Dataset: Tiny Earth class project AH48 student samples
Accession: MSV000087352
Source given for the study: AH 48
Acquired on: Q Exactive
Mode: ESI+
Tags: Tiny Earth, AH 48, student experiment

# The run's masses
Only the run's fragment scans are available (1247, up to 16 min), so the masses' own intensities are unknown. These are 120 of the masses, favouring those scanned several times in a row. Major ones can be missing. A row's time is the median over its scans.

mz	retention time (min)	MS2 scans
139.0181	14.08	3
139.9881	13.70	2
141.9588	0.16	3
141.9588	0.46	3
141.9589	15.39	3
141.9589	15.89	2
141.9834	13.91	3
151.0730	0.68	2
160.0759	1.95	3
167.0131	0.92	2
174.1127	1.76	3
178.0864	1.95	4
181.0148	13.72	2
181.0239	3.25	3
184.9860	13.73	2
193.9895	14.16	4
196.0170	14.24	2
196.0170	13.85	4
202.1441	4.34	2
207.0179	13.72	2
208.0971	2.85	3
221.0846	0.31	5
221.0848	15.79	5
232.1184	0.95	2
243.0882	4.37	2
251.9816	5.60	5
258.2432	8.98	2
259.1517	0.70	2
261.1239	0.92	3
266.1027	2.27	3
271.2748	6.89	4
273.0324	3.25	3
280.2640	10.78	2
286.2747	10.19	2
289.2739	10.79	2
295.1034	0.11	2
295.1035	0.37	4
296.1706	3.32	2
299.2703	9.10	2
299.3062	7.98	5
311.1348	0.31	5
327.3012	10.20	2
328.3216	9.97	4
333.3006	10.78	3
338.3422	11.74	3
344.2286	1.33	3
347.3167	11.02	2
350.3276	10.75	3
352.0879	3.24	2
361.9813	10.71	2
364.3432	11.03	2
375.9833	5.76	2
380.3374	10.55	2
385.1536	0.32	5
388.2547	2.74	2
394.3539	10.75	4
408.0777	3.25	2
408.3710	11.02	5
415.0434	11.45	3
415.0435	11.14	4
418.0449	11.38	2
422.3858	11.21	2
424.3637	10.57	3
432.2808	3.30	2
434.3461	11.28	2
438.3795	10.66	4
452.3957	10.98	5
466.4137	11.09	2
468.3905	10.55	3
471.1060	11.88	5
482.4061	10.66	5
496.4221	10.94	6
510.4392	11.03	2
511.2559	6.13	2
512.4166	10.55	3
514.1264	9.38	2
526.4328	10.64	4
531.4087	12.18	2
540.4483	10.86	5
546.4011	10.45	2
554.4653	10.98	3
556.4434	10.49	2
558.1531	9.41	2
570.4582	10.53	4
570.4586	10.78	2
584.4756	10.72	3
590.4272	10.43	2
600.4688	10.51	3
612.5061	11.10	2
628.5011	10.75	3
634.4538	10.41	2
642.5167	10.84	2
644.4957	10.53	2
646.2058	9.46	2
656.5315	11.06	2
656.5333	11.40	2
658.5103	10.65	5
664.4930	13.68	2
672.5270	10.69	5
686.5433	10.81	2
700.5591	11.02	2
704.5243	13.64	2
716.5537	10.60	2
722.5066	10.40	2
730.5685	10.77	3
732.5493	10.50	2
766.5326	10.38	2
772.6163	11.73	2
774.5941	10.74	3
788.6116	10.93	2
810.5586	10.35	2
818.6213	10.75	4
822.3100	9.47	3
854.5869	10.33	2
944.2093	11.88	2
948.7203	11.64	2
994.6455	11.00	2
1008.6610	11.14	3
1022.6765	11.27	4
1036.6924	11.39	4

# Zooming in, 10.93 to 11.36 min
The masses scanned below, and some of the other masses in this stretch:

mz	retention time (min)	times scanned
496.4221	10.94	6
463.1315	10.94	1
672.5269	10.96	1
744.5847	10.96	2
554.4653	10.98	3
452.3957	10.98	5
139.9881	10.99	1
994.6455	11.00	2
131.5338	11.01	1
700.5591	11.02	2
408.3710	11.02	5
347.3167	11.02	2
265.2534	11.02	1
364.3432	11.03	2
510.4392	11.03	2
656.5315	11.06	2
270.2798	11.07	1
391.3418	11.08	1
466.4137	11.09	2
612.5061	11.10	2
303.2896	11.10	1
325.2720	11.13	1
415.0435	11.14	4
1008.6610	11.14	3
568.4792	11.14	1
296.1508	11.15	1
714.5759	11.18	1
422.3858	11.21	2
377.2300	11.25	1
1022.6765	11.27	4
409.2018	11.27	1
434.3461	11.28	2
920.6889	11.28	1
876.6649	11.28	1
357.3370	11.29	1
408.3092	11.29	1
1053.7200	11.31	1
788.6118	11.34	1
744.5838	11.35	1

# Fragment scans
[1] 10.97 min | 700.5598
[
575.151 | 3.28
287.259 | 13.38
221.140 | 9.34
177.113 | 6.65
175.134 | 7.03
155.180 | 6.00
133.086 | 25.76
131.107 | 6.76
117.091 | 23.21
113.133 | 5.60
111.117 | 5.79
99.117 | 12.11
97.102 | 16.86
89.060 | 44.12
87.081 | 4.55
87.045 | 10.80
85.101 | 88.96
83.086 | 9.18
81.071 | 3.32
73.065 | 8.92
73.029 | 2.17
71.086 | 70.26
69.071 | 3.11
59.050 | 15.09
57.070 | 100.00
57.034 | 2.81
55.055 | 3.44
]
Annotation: Ion C36H78NO11+, likely [M+NH4]+ of C36H74O11; structure open. Confidence 0.96.
Peaks:
  57.070 C4H9+
  59.050 C3H7O+
  71.086 C5H11+
  73.065 C4H9O+
  83.086 C6H11+
  85.101 C6H13+
  87.045 C4H7O2+
  87.081 C5H11O+
  89.060 C4H9O2+
  97.102 C7H13+
  99.117 C7H15+
  111.117 C8H15+
  113.133 C8H17+
  117.091 C6H13O2+
  131.107 C7H15O2+
  133.086 C6H13O3+
  155.180 C11H23+
  175.134 C9H19O3+
  177.113 C8H17O4+
  221.140 C10H21O5+
  287.259 C17H35O3+

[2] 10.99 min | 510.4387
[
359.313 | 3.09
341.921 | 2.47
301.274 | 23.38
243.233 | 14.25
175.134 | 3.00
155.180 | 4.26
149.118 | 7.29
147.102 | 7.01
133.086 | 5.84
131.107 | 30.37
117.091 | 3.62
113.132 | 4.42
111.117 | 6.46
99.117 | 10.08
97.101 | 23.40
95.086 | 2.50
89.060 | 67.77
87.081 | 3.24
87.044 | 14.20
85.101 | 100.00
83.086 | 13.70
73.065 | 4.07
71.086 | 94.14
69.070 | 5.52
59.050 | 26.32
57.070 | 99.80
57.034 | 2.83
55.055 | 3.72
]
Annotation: Tentatively CCCCCCCCCCCCCCCOCCOCCOCCOCCOCCOCCO or a related isomer (C27H56O7, [M+NH4]+). Confidence 0.52. Likely class: Organooxygen compounds.
Peaks:
  57.070 C4H9+
  59.050 C3H7O+
  69.070 C5H9+
  71.086 C5H11+
  73.065 C4H9O+
  83.086 C6H11+
  85.101 C6H13+
  87.044 C4H7O2+
  97.101 C7H13+
  99.117 C7H15+
  111.117 C8H15+
  113.132 C8H17+
  131.107 C7H15O2+
  147.102 C7H15O3+
  149.118 C7H17O3+
  155.180 C11H23+
  243.233 C15H31O2+
Chance of each structure for C27H56O7 [M+NH4]+:
  CCCCCCCCCCCCCCCOCCOCCOCCOCCOCCOCCO 0.36
  CCCCCCCCCCCCOCCOCCOCCOCCOCCOCCOC(C)C 0.05
  other 0.59

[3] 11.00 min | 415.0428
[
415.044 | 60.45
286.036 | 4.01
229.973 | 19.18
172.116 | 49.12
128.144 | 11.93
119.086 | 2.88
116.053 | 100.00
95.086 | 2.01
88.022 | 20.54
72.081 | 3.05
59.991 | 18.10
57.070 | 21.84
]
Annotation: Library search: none. Formula: undetermined.

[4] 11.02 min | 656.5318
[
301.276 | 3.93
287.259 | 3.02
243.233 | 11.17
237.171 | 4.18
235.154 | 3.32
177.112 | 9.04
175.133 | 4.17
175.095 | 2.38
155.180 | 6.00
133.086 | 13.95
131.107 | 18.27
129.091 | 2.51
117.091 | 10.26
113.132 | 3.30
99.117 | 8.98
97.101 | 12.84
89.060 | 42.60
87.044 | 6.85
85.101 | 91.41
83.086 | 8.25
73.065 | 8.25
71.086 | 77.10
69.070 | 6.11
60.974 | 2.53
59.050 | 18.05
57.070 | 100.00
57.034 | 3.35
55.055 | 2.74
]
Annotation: Ion C34H74NO10+, likely [M+NH4]+ of C34H70O10; structure open. Confidence 0.97. Likely class: Organooxygen compounds.
Peaks:
  57.070 C4H9+
  59.050 C3H7O+
  69.070 C5H9+
  71.086 C5H11+
  73.065 C4H9O+
  83.086 C6H11+
  85.101 C6H13+
  87.044 C4H7O2+
  97.101 C7H13+
  99.117 C7H15+
  117.091 C6H13O2+
  131.107 C7H15O2+
  155.180 C11H23+
  175.133 C9H19O3+
  237.171 C11H25O5+
Chance of each structure for C34H70O10 [M+NH4]+:
  CCCCCCCCCCCCOCC(C)OCC(C)OCC(C)OCC(C)OCCOCCOCCOCCOCCO 0.26
  CCCCCCCCCCCCCOCC(C)OCC(C)OCC(C)OCCOCCOCCOCCOCCOCCO 0.06
  other 0.68

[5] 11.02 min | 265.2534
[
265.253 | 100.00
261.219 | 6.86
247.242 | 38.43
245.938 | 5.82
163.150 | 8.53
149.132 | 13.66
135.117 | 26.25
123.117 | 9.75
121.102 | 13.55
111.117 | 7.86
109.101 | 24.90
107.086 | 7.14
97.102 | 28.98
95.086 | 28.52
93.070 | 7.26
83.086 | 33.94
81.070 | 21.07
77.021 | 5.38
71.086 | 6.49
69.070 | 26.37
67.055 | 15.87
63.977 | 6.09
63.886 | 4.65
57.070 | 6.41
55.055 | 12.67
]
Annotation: The ion is C18H33O+. Confidence 1.00. Likely class: Fatty Acyls.
Peaks:
  55.055 C4H7+
  57.070 C4H9+
  67.055 C5H7+
  69.070 C5H9+
  71.086 C5H11+
  81.070 C6H9+
  83.086 C6H11+
  93.070 C7H9+
  95.086 C7H11+
  97.102 C7H13+
  107.086 C8H11+
  109.101 C8H13+
  111.117 C8H15+
  121.102 C9H13+
  123.117 C9H15+
  135.117 C10H15+
  149.132 C11H17+
  247.242 C18H31+
  265.253 C18H33O+ precursor

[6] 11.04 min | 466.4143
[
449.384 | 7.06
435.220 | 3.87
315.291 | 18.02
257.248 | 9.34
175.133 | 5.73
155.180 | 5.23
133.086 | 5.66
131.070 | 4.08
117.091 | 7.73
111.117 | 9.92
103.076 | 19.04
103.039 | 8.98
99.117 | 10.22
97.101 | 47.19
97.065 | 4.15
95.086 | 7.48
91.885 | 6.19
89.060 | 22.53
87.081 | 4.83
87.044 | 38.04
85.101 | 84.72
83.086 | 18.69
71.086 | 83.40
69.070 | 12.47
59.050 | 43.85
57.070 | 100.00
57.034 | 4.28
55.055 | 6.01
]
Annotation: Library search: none. Formula: undetermined.

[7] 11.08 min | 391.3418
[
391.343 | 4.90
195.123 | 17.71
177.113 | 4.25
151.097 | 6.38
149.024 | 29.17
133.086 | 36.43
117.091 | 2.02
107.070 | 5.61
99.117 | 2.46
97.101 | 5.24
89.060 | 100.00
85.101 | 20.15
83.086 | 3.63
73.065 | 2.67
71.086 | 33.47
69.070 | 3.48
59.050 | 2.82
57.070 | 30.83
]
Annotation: The ion is C22H47O5+. Confidence 1.00. Likely class: Organooxygen compounds.
Peaks:
  57.070 C4H9+
  71.086 C5H11+
  85.101 C6H13+
  97.101 C7H13+
  107.070 C4H11O3+
  151.097 C6H15O4+
  195.123 C8H19O5+
  391.343 C22H47O5+ precursor

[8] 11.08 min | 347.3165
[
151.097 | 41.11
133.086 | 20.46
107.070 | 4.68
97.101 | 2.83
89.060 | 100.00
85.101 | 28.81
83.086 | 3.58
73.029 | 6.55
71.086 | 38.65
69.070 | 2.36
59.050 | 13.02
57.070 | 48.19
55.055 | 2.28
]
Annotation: [M+H]+ of C20H42O4; probably 2-[2-(2-tetradecoxyethoxy)ethoxy]ethanol, CCCCCCCCCCCCCCOCCOCCOCCO or a near isomer. Confidence 0.71. Likely class: Organooxygen compounds.
Peaks:
  57.070 C4H9+
  59.050 C3H7O+
  71.086 C5H11+
  73.029 C3H5O2+
  85.101 C6H13+
  107.070 C4H11O3+
  151.097 C6H15O4+

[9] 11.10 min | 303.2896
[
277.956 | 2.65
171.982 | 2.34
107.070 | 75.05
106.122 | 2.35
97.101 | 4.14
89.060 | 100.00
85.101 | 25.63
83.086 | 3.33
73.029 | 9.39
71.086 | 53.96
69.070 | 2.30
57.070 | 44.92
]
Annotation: Tentatively 2-(2-tetradecoxyethoxy)ethanol, CCCCCCCCCCCCCCOCCOCCO or a related isomer (C18H38O3, [M+H]+). Confidence 0.57. Likely class: Organooxygen compounds.
Peaks:
  57.070 C4H9+
  71.086 C5H11+
  73.029 C3H5O2+
  85.101 C6H13+
  97.101 C7H13+
  107.070 C4H11O3+

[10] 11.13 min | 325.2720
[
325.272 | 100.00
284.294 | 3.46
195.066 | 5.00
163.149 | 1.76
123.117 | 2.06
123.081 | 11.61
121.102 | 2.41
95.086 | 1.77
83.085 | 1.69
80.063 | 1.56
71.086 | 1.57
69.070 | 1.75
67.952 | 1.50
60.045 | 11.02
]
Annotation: Appears at about the same time as scan 9, and the two masses fit one molecule, C18H38O3, as [M+H]+ there and [M+Na]+ here. That would make the ion C18H38NaO3+.

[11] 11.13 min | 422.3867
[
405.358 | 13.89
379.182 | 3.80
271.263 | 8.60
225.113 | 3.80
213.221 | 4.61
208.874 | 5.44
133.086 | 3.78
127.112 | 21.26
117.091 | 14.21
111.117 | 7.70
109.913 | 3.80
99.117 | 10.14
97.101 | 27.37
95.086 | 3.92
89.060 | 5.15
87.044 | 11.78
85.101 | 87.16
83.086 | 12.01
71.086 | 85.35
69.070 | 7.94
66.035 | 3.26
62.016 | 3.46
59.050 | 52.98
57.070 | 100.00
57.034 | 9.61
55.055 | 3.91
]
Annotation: Ion C23H52NO5+, likely [M+NH4]+ of C23H48O5; structure open. Confidence 0.95. Likely class: Organooxygen compounds.
Peaks:
  57.034 C3H5O+
  57.070 C4H9+
  59.050 C3H7O+
  69.070 C5H9+
  71.086 C5H11+
  83.086 C6H11+
  85.101 C6H13+
  87.044 C4H7O2+
  97.101 C7H13+
  99.117 C7H15+
  111.117 C8H15+
  117.091 C6H13O2+
  127.112 C8H15O+
  213.221 C14H29O+
  405.358 C23H49O5+
Chance of each structure for C23H48O5 [M+NH4]+:
  CCCCCCCCCCCCOCC(C)OCC(C)OCC(C)OCCO (in silico) 0.14
  CCCCCCCCCCCCOCC(C)OCC(C)OCCOCC(C)O (in silico) 0.03
  other 0.83

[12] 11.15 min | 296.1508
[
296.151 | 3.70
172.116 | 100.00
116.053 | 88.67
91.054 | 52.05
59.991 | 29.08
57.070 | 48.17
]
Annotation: Ion C16H26NS2+, likely [M+H]+ of C16H25NS2; structure open. Confidence 0.92. Likely class: Benzene and substituted derivatives.
Peaks:
  57.070 C4H9+
  59.991 CH2NS+
  91.054 C7H7+
  116.053 C5H10NS+
  172.116 C9H18NS+
  296.151 C16H26NS2+ precursor
Chance of each structure for C16H25NS2 [M+H]+:
  benzyl N,N-di(butan-2-yl)carbamodithioate, CCC(C)N(C(=S)SCc1ccccc1)C(C)CC 0.42
  benzyl N,N-dibutylcarbamodithioate, CCCCN(CCCC)C(=S)SCc1ccccc1 0.21
  benzyl N,N-ditert-butylcarbamodithioate, CC(C)(C)N(C(=S)SCc1ccccc1)C(C)(C)C 0.03
  other 0.34

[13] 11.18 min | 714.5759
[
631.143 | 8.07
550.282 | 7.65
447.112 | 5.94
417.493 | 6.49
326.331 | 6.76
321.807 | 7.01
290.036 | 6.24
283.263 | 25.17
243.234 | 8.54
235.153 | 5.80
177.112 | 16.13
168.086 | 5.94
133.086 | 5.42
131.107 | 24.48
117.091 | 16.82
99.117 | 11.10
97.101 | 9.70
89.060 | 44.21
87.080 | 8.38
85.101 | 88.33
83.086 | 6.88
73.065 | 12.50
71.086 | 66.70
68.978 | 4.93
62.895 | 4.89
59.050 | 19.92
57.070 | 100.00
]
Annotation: Ion C37H80NO11+, likely [M+NH4]+ of C37H76O11; structure open. Confidence 0.94. Likely class: Organooxygen compounds.
Peaks:
  57.070 C4H9+
  59.050 C3H7O+
  71.086 C5H11+
  73.065 C4H9O+
  83.086 C6H11+
  85.101 C6H13+
  87.080 C5H11O+
  97.101 C7H13+
  99.117 C7H15+
  117.091 C6H13O2+
  131.107 C7H15O2+
  168.086 C5H14NO5+
  283.263 C18H35O2+

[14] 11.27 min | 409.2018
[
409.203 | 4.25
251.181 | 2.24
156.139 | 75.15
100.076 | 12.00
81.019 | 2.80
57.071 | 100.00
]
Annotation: Tentatively S-(dibutylcarbamoyldisulfanyl) N,N-dibutylcarbamothioate, CCCCN(CCCC)C(=O)SSSC(=O)N(CCCC)CCCC (C18H36N2O2S3, [M+H]+). Confidence 0.66.
Peaks:
  57.071 C4H9+
  100.076 C5H10NO+
  156.139 C9H18NO+
  409.203 C18H37N2O2S3+ precursor
Chance of each structure for C18H36N2O2S3 [M+H]+:
  S-(dibutylcarbamoyldisulfanyl) N,N-dibutylcarbamothioate, CCCCN(CCCC)C(=O)SSSC(=O)N(CCCC)CCCC 0.66
  other 0.34

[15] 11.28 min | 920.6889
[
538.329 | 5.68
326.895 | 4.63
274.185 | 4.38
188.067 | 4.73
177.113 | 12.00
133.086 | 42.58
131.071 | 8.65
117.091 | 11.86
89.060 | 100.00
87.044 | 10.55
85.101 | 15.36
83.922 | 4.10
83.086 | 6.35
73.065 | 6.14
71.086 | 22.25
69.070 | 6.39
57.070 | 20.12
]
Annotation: [M+NH4]+ of C46H94O16; probably CCCCCCCCCCCCCCCCOCCOCCOCCOCCOCCOCCOCCOCCOCCOCCOCCOCCOCCOCCOCCO or a near isomer. Confidence 0.72.
Peaks:
  57.070 C4H9+
  69.070 C5H9+
  71.086 C5H11+
  73.065 C4H9O+
  83.086 C6H11+
  85.101 C6H13+
  87.044 C4H7O2+
  89.060 C4H9O2+
  117.091 C6H13O2+
  131.071 C6H11O3+
  133.086 C6H13O3+
  177.113 C8H17O4+

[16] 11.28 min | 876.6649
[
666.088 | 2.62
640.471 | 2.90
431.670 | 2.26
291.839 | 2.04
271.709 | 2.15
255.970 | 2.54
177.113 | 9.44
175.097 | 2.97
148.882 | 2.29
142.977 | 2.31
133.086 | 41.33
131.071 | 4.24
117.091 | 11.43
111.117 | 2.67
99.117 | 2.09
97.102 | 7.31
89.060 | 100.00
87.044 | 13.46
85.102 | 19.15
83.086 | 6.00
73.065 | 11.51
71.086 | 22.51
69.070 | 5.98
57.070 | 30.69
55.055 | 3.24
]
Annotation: Tentatively CCCCCCCCCCCCCCCCOCCOCCOCCOCCOCCOCCOCCOCCOCCOCCOCCOCCOCCOCCO or a related isomer (C44H90O15, [M+NH4]+). Confidence 0.60. Likely class: Organooxygen compounds.
Peaks:
  57.070 C4H9+
  69.070 C5H9+
  71.086 C5H11+
  73.065 C4H9O+
  83.086 C6H11+
  85.102 C6H13+
  87.044 C4H7O2+
  89.060 C4H9O2+
  97.102 C7H13+
  117.091 C6H13O2+
  131.071 C6H11O3+
  133.086 C6H13O3+
  177.113 C8H17O4+

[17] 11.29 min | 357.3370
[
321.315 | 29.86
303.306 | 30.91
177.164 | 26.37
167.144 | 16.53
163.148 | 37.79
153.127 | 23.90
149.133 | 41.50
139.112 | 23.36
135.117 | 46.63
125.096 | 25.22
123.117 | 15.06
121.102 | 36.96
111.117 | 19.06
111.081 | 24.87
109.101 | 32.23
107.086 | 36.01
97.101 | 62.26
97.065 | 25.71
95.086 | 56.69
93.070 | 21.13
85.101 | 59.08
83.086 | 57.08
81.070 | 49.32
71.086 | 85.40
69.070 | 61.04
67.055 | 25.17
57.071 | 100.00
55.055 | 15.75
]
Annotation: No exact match. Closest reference: 16-hydroxypalmitic acid, O=C(O)CCCCCCCCCCCCCCCO ([M+H]+ 273.2424), shifted by +84.0939 (+C6H12). (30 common, 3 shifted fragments) So [M+H]+ of C22H44O3. Probably C6H12 more (longer chain); the site is not known. The formula is firmer than the structure.
Peaks:
  55.055 C4H7+
  57.071 C4H9+
  67.055 C5H7+
  69.070 C5H9+
  71.086 C5H11+
  81.070 C6H9+
  83.086 C6H11+
  85.101 C6H13+
  93.070 C7H9+
  95.086 C7H11+
  97.065 C6H9O+
  97.101 C7H13+
  107.086 C8H11+
  109.101 C8H13+
  111.081 C7H11O+
  111.117 C8H15+
  121.102 C9H13+
  123.117 C9H15+
  125.096 C8H13O+
  135.117 C10H15+
  139.112 C9H15O+
  149.133 C11H17+
  153.127 C10H17O+
  163.148 C12H19+
  167.144 C11H19O+
  177.164 C13H21+
  303.306 C22H39+
  321.315 C22H41O+

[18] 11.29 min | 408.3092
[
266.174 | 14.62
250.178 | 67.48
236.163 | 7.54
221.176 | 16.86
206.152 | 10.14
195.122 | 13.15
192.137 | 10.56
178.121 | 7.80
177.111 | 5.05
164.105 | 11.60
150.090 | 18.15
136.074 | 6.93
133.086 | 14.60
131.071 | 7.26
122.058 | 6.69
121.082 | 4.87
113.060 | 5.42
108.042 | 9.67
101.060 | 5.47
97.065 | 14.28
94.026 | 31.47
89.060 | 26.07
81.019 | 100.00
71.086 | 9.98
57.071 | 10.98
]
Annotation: Ion formula probably C22H43NNaO4+. Confidence 0.59.
Peaks:
  57.071 C4H9+
  71.086 C5H11+
  94.026 C3H5NNaO+
  97.065 C6H9O+
  101.060 C5H9O2+
  108.042 C4H7NNaO+
  113.060 C6H9O2+
  122.058 C5H9NNaO+
  131.071 C6H11O3+
  136.074 C6H11NNaO+
  150.090 C7H13NNaO+
  164.105 C8H15NNaO+
  178.121 C9H17NNaO+
  192.137 C10H19NNaO+
  206.152 C11H21NNaO+
  221.176 C11H25O4+
  236.163 C12H23NNaO2+
  250.178 C13H25NNaO2+
  266.174 C13H25NNaO3+

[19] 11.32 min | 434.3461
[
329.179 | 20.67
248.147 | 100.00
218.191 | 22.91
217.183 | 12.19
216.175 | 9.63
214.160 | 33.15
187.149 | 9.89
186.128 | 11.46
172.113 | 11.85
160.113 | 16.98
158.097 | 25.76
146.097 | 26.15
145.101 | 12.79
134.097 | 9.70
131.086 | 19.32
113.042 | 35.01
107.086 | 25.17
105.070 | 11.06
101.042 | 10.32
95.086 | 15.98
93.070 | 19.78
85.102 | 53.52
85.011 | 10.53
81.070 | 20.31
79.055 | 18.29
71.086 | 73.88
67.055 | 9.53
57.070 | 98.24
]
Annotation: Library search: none. Formula candidates: C27H48NOS+ 0.90. If right, neutral C27H47NOS, [M+H]+. Assuming C27H48NOS+: fragment formulas: 248.147 C15H22NS+, 218.191 C15H24N+, 216.175 C15H22N+, 214.160 C15H20N+, 187.149 C14H19+, 186.128 C13H16N+, 172.113 C12H14N+, 160.113 C11H14N+, 158.097 C11H12N+, 146.097 C10H12N+, 145.101 C11H13+, 134.097 C9H12N+, 131.086 C10H11+, 113.042 C6H9S+, 107.086 C8H11+, 105.070 C8H9+, 101.042 C5H9S+, 95.086 C7H11+, 93.070 C7H9+, 85.102 C6H13+, 85.011 C4H5S+, 81.070 C6H9+, 79.055 C6H7+, 71.086 C5H11+, 67.055 C5H7+, 57.070 C4H9+.

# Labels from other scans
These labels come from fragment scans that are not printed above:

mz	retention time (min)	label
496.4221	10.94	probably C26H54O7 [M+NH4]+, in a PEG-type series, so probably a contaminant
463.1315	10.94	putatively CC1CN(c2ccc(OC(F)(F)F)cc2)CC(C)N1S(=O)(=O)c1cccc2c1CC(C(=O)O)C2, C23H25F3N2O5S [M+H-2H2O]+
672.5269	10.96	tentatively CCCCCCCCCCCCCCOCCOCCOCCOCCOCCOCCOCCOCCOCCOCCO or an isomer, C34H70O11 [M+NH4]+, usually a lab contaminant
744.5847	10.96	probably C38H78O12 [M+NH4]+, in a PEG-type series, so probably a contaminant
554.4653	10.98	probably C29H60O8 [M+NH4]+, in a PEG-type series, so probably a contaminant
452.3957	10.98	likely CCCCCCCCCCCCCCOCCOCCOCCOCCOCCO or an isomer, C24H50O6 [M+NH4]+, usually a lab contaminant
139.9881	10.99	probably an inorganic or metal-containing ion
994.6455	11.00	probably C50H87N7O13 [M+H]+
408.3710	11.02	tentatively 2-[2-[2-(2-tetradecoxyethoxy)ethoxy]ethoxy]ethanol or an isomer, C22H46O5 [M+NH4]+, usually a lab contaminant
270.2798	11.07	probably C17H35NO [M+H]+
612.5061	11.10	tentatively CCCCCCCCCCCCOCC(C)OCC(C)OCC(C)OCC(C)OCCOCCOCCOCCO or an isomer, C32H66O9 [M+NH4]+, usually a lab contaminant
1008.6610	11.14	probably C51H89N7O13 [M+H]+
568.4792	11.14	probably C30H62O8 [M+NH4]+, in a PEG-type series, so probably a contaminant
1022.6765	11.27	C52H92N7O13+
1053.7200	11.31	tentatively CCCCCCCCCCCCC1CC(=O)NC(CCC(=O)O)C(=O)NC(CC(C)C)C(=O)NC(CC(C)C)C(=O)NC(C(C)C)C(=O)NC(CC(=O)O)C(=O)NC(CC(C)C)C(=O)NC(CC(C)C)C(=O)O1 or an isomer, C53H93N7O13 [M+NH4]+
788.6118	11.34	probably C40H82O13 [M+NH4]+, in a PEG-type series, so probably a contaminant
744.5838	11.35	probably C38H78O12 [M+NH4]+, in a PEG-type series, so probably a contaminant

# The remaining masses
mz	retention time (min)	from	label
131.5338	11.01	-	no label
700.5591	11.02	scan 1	probably C36H74O11 [M+NH4]+, in a PEG-type series, so probably a contaminant
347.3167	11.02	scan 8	likely 2-[2-(2-tetradecoxyethoxy)ethoxy]ethanol or an isomer, C20H42O4 [M+H]+, usually a lab contaminant
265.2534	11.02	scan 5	C18H33O+
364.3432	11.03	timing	probably [M+NH4]+ of the molecule that gives 347.3167 (likely 2-[2-(2-tetradecoxyethoxy)ethoxy]ethanol or an isomer), usually a lab contaminant
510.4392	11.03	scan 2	tentatively CCCCCCCCCCCCCCCOCCOCCOCCOCCOCCOCCO or an isomer, C27H56O7 [M+NH4]+, usually a lab contaminant
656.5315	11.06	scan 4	probably C34H70O10 [M+NH4]+, in a PEG-type series, so probably a contaminant
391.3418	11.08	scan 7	C22H47O5+
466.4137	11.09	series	likely an ethoxylated polymer, one of a series 44.026 Da apart in neutral mass
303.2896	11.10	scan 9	tentatively 2-(2-tetradecoxyethoxy)ethanol or an isomer, C18H38O3 [M+H]+, usually a lab contaminant
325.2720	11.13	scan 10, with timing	probably [M+Na]+ of the molecule that gives 303.2896 (tentatively 2-(2-tetradecoxyethoxy)ethanol or an isomer), usually a lab contaminant
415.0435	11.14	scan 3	no label
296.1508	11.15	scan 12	probably C16H25NS2 [M+H]+
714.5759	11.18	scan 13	probably C37H76O11 [M+NH4]+
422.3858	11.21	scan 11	probably C23H48O5 [M+NH4]+, in a PEG-type series, so probably a contaminant
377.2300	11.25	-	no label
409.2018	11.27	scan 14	tentatively S-(dibutylcarbamoyldisulfanyl) N,N-dibutylcarbamothioate, C18H36N2O2S3 [M+H]+, usually a lab contaminant
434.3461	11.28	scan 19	no label
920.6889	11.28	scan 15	likely CCCCCCCCCCCCCCCCOCCOCCOCCOCCOCCOCCOCCOCCOCCOCCOCCOCCOCCOCCOCCO or an isomer, C46H94O16 [M+NH4]+, usually a lab contaminant
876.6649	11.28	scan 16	tentatively CCCCCCCCCCCCCCCCOCCOCCOCCOCCOCCOCCOCCOCCOCCOCCOCCOCCOCCOCCO or an isomer, C44H90O15 [M+NH4]+, usually a lab contaminant
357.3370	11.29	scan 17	probably C22H44O3 [M+H]+
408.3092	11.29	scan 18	tentatively C22H43NNaO4+

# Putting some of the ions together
- At 11.02 min, 2 masses probably come from one molecule, likely 2-[2-(2-tetradecoxyethoxy)ethoxy]ethanol or an isomer (C20H42O4), usually a lab contaminant: 347.3167 [M+H]+ and 364.3432 [M+NH4]+.
- At 11.10 min, 2 masses probably come from one molecule, tentatively 2-(2-tetradecoxyethoxy)ethanol or an isomer (C18H38O3), usually a lab contaminant: 303.2896 [M+H]+ and 325.2720 [M+Na]+.